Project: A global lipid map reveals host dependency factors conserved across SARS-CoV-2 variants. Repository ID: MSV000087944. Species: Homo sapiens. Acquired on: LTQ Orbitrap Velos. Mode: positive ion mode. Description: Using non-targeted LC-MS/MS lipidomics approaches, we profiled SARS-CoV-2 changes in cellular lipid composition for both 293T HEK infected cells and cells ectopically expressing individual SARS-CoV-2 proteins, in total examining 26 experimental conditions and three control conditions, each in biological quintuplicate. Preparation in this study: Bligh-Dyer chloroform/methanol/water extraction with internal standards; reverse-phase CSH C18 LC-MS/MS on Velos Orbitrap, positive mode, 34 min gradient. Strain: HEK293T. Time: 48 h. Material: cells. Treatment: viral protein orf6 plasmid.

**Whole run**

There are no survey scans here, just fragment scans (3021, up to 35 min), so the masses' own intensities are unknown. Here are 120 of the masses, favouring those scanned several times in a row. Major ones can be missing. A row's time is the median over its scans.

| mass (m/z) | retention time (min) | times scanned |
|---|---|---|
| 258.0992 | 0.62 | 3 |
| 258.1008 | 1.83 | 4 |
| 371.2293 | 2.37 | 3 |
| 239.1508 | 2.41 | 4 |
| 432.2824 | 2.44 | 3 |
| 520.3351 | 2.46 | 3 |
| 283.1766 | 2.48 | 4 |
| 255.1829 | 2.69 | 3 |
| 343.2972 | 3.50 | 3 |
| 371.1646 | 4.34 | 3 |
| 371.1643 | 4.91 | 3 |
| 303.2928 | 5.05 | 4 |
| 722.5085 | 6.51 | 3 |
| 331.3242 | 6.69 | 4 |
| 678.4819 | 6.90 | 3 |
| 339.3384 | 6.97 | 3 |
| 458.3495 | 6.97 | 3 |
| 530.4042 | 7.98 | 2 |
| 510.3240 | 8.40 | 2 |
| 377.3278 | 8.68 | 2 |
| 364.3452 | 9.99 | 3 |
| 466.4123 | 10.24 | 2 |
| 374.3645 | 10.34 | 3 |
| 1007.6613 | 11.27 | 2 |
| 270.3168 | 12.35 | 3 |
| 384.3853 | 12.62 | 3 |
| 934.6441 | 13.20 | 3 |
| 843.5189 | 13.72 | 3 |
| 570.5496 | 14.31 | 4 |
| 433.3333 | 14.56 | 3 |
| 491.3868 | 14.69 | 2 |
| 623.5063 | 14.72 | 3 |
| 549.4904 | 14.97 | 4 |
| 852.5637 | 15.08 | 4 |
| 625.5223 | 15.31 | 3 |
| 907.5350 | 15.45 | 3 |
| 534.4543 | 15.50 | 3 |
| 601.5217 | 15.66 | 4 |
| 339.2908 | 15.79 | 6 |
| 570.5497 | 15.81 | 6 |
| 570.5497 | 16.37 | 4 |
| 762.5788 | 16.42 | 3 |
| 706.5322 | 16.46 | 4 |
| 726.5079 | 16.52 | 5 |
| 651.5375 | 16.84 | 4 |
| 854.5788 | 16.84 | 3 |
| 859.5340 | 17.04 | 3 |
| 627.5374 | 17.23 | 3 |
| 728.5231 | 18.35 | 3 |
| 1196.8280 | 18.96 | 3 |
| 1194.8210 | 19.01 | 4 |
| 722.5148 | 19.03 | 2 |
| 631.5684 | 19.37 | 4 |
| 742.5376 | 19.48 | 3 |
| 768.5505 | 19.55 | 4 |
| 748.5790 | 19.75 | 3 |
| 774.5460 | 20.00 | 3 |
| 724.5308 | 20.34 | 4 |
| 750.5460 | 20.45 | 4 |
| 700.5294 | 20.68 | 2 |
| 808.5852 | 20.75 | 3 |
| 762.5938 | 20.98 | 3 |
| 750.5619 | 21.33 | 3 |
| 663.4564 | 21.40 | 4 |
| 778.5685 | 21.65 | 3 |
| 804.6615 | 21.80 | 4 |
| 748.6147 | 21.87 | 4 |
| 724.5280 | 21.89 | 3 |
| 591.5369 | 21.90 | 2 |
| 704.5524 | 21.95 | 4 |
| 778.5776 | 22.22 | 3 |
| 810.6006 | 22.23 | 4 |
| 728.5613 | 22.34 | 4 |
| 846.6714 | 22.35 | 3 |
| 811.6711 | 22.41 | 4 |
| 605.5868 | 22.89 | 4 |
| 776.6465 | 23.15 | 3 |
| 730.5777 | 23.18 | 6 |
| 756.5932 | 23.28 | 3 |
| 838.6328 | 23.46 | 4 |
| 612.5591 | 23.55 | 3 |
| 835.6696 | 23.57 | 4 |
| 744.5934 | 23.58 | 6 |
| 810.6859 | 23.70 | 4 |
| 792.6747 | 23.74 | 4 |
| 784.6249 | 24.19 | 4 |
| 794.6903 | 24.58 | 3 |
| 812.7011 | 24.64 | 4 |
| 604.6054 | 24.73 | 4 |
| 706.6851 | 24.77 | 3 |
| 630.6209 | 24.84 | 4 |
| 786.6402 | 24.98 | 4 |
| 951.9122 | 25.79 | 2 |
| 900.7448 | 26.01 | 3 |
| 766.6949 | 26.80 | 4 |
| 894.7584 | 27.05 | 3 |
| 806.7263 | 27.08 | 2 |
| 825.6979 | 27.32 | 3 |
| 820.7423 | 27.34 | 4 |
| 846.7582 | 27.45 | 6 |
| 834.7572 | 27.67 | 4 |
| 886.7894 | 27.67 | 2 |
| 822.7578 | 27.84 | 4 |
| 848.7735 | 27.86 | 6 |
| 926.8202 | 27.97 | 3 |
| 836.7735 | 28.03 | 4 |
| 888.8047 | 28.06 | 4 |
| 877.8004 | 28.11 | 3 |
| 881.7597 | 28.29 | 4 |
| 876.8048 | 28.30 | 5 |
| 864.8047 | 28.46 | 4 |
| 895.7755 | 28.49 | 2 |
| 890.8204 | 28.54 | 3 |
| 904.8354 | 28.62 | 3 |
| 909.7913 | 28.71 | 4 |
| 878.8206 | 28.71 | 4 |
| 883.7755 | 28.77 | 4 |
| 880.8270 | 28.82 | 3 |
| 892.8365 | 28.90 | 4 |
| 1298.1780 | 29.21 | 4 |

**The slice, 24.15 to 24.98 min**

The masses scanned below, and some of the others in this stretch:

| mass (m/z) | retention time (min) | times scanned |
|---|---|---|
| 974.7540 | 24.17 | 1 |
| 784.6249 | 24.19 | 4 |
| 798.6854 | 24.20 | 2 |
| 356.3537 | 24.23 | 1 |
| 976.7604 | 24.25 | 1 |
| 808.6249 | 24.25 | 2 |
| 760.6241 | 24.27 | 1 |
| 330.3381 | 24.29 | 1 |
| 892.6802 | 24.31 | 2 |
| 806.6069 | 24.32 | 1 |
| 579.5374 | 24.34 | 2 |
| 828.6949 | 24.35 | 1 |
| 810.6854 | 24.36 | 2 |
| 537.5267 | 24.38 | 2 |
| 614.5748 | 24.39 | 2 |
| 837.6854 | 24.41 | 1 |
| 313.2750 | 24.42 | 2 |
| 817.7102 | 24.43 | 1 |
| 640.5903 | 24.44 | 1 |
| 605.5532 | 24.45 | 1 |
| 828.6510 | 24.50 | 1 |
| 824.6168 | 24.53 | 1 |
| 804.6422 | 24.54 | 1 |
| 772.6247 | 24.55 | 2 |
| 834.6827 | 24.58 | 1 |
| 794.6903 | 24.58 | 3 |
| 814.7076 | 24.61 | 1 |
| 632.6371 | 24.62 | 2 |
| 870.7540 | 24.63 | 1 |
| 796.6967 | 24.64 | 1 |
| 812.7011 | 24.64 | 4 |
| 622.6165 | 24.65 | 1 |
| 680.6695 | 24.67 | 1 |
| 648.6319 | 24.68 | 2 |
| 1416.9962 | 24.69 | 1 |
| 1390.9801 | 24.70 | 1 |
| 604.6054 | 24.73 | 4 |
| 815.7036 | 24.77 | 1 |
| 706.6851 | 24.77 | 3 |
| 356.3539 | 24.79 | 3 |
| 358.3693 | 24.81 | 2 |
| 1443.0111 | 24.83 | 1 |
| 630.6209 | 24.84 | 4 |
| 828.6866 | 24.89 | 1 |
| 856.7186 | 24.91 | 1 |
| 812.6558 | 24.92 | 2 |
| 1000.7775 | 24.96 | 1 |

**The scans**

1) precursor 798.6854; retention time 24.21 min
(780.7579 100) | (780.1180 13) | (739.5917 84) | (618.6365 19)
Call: Best ion formula, uncertain: C47H92NO8+. A better scan would help confirm this.

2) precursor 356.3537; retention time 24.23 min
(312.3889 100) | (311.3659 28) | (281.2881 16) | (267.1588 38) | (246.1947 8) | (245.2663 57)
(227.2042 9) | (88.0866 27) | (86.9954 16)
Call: Best ion formula, uncertain: C22H46NO2+.

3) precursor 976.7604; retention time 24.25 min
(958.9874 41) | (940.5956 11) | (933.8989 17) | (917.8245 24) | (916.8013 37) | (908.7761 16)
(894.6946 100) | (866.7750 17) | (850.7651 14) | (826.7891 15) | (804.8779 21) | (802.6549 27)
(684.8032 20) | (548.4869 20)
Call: Best ion formula, uncertain: C54H104NO13+. The selected precursor is its M+2 isotope peak.

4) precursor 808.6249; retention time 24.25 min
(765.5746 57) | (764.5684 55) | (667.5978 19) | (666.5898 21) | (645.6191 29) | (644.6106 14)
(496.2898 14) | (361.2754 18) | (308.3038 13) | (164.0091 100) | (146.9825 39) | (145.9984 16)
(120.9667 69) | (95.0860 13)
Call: Best ion formula, uncertain: C47H87NO7P+.

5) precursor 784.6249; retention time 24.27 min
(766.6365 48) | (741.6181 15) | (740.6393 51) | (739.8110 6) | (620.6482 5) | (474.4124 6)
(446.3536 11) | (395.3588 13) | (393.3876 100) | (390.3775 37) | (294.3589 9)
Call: Best ion formula, uncertain: C45H87NO7P+. Much of the strong signal is not assigned to this ion.

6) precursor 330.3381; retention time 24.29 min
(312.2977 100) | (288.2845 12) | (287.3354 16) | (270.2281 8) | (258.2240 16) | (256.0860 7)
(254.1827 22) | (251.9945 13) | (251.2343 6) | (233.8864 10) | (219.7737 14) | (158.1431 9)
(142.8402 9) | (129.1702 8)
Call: Best ion formula, uncertain: C20H44NO2+. Much of the strong signal is not assigned to this ion.

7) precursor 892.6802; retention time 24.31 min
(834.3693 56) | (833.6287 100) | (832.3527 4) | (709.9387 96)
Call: Ion formula C50H96NNaO8P+; adduct and structure open. A better scan would help confirm this. Much of the strong signal is not assigned to this ion.

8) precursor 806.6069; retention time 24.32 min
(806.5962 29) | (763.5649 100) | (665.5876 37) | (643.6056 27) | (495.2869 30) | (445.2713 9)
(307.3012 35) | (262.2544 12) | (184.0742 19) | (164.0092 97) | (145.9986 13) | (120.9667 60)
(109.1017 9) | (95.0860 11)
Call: Best ion formula, uncertain: C45H86NNaO7P+. Likely class: Glycerophospholipids.
Assigned peaks:
  95.0860 C7H11+
  109.1017 C8H13+
  145.9986 C2H6NNaO3P+
  164.0092 C2H8NNaO4P+
  262.2544 C18H32N+
  307.3012 C21H39O+
  445.2713 C21H43NaO6P+
  495.2869 C25H45NaO6P+
  643.6056 C43H79O3+ (loss of C2H7NNaO4P)
  763.5649 C43H81NaO7P+ (loss of C2H5N)

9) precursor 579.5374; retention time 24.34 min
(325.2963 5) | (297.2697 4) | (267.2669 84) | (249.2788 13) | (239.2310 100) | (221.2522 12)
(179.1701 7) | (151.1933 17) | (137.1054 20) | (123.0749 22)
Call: Ion formula C37H71O4+; adduct and structure open. A better scan would help confirm this.

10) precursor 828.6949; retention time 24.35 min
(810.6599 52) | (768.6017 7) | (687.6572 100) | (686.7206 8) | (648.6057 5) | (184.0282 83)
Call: Best ion formula, uncertain: C48H94NO9+. A better scan would help confirm this.
Assigned peaks:
  687.6572 C45H85NO3+•
  810.6599 C48H90O9+•

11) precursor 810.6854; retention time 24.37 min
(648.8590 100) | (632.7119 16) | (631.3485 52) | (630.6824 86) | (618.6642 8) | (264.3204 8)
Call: Ion formula C48H92NO8+; adduct and structure open. A better scan would help confirm this. Much of the strong signal is not assigned to this ion.

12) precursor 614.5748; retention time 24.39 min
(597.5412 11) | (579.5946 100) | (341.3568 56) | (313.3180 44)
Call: Best ion formula, uncertain: C37H76NO5+. A better scan would help confirm this. Much of the strong signal is not assigned to this ion.

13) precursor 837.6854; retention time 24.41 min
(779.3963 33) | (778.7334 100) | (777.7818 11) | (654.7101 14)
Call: Best ion formula, uncertain: C47H95N2NaO6P+. A better scan would help confirm this. Much of the strong signal is not assigned to this ion.

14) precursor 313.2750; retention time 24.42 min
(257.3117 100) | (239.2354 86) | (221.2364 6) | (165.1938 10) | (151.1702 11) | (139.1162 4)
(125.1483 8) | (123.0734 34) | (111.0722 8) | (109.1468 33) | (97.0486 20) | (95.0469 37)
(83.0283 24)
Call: Best ion formula, uncertain: C19H37O3+. A better scan would help confirm this. Much of the strong signal is not assigned to this ion.

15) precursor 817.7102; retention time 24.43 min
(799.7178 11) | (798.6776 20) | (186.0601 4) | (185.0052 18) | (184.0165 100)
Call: Best ion formula, uncertain: C47H96N2O6P+. The selected precursor is its M+2 isotope peak.

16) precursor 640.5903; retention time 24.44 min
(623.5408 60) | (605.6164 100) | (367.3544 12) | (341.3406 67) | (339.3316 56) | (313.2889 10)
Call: Best ion formula, uncertain: C39H78NO5+. Much of the strong signal is not assigned to this ion.

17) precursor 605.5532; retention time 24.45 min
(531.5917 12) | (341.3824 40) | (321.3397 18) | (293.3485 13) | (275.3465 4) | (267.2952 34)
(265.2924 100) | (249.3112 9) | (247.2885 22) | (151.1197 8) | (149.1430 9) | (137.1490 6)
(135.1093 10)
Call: Best ion formula, uncertain: C39H73O4+. A better scan would help confirm this. Much of the strong signal is not assigned to this ion.

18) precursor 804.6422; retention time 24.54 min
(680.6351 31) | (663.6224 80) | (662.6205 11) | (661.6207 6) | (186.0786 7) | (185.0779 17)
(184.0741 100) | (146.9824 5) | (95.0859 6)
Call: Losses from the precursor: C2H8NO4P to 663.6224. Low-mass fragments fit 95.0859 C7H11+. No confident formula. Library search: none.

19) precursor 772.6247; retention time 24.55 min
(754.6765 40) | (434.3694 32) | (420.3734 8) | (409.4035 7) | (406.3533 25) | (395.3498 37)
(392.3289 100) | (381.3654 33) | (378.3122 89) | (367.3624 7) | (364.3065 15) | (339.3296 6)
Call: Best ion formula, uncertain: C44H87NO7P+.

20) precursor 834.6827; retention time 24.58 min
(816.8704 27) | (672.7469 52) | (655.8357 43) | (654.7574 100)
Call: Ion formula C48H93NNaO8+; adduct and structure open. Another ion of the same compound would help confirm this.

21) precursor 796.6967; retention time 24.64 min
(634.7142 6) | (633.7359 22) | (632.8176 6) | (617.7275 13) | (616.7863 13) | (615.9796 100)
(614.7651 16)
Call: Best ion formula, uncertain: C48H92NO7+. The selected precursor is its M+2 isotope peak.

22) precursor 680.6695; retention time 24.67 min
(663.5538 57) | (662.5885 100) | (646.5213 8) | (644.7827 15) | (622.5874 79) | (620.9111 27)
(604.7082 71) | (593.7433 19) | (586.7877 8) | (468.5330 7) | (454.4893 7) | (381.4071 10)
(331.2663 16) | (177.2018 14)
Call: Likely inorganic or metal-containing ion.

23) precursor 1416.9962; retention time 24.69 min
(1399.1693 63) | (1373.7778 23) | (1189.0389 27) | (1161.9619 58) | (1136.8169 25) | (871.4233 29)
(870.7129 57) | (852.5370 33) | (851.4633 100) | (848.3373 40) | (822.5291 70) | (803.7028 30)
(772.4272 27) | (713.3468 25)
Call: Best ion formula, uncertain: C77H144NO17P2+. A better scan would help confirm this. Much of the strong signal is not assigned to this ion.

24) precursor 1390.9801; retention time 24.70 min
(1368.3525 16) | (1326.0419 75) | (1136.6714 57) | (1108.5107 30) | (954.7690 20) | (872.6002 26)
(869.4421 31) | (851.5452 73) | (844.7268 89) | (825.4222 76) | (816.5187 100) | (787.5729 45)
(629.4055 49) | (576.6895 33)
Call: Best ion formula, uncertain: C75H142NO17P2+. A better scan would help confirm this.

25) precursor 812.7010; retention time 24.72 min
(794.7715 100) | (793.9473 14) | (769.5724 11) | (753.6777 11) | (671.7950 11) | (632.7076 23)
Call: Best ion formula, uncertain: C48H94NO8+. A better scan would help confirm this. Much of the strong signal is not assigned to this ion.

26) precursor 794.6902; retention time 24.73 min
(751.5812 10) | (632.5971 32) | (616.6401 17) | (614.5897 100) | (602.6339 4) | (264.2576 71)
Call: Likely formula C48H93NO8 ([M+H-H2O]+, ion C48H92NO7+). A better scan would help confirm this.
Assigned peaks:
  614.5897 C41H76NO2+ (loss of C7H16O5)
  616.6401 C42H82NO+ (loss of C6H10O6)

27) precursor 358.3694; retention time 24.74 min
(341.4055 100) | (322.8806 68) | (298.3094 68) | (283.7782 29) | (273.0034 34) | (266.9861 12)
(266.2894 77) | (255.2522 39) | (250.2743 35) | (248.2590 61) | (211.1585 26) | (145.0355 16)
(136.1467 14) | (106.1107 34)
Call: Best ion formula, uncertain: C22H48NO2+.

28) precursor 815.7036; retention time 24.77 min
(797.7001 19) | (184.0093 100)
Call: Best ion formula, uncertain: C47H96N2O6P+. Much of the strong signal is not assigned to this ion.

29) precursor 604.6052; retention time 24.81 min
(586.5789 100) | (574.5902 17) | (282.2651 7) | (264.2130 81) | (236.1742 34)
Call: Ion formula C40H78NO2+; adduct and structure open. A better scan would help confirm this. Much of the strong signal is not assigned to this ion.

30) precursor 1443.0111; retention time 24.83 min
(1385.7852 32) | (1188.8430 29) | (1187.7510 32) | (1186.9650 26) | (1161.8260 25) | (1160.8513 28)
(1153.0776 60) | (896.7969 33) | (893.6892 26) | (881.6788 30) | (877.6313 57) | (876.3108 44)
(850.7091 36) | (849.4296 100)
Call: Best ion formula, uncertain: C79H146NO17P2+. Much of the strong signal is not assigned to this ion.

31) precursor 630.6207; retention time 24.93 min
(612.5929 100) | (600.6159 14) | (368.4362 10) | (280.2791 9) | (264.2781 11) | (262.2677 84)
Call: Likely inorganic or metal-containing ion.

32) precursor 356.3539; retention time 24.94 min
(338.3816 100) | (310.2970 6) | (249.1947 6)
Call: Best ion formula, uncertain: C22H46NO2+. Much of the strong signal is not assigned to this ion.

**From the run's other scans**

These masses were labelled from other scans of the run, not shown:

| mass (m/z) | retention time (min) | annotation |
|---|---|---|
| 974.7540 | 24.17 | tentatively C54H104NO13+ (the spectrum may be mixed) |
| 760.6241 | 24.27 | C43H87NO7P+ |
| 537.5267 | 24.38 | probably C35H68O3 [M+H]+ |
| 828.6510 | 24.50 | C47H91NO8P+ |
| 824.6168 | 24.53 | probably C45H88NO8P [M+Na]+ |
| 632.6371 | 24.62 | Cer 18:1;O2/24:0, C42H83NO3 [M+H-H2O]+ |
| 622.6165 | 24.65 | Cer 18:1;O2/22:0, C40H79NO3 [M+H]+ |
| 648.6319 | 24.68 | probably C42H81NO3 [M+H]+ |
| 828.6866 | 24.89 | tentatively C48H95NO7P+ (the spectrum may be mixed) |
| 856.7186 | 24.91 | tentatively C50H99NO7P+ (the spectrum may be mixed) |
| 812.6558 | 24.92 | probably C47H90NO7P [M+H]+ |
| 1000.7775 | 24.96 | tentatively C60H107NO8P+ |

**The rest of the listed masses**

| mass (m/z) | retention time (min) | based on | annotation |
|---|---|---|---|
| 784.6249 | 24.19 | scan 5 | tentatively C45H87NO7P+ (the spectrum may be mixed) |
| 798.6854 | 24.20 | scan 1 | tentatively C47H92NO8+ |
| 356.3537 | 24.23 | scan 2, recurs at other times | tentatively C22H46NO2+ (perhaps background, or a peak's tail) |
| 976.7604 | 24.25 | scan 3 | perhaps an isotope peak of C54H104NO13+ |
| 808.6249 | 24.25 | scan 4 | tentatively C47H87NO7P+ |
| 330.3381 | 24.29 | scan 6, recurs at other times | tentatively C20H44NO2+ (the spectrum may be mixed) (perhaps background, or a peak's tail) |
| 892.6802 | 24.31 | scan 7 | probably C50H96NNaO8P+ (the spectrum may be mixed) |
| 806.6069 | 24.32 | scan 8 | tentatively C45H86NNaO7P+ |
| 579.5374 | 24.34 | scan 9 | probably C37H71O4+ |
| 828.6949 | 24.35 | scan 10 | tentatively C48H94NO9+ |
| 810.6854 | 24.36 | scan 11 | probably C48H92NO8+ (the spectrum may be mixed) |
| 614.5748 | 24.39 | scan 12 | tentatively C37H76NO5+ (the spectrum may be mixed) |
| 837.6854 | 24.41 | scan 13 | tentatively C47H95N2NaO6P+ (the spectrum may be mixed) |
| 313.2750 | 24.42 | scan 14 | tentatively C19H37O3+ (the spectrum may be mixed) |
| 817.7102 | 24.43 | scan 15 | perhaps an isotope peak of C47H96N2O6P+ |
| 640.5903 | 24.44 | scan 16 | tentatively C39H78NO5+ (the spectrum may be mixed) |
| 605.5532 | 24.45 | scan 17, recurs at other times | tentatively C39H73O4+ (the spectrum may be mixed) (perhaps background, or a peak's tail) |
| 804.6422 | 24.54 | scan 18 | unknown |
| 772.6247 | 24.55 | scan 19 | tentatively C44H87NO7P+ |
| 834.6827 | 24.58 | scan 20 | probably C48H93NNaO8+ |
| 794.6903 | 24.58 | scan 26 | probably C48H93NO8 [M+H-H2O]+ |
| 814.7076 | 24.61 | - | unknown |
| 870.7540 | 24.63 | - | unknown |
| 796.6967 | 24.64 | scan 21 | perhaps an isotope peak of C48H92NO7+ |
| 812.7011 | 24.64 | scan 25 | tentatively C48H94NO8+ (the spectrum may be mixed) |
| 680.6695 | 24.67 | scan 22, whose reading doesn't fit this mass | unknown |
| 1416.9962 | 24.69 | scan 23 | tentatively C77H144NO17P2+ (the spectrum may be mixed) |
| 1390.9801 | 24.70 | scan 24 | tentatively C75H142NO17P2+ |
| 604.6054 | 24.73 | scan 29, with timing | probably [M+H-H2O]+ of the molecule that gives 622.6165 (Cer 18:1;O2/22:0) |
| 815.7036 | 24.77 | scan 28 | tentatively C47H96N2O6P+ (the spectrum may be mixed) |
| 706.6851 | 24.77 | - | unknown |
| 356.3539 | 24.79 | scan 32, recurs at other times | tentatively C22H46NO2+ (the spectrum may be mixed) (perhaps background, or a peak's tail) |
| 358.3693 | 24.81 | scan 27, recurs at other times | tentatively C22H48NO2+ (perhaps background, or a peak's tail) |
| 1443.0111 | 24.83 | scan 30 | tentatively C79H146NO17P2+ (the spectrum may be mixed) |
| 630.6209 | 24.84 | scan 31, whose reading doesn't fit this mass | unknown |

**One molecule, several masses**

- At 24.65 min, 2 masses probably come from one molecule, Cer 18:1;O2/22:0 (C40H79NO3): 622.6165 [M+H]+ and 604.6054 [M+H-H2O]+.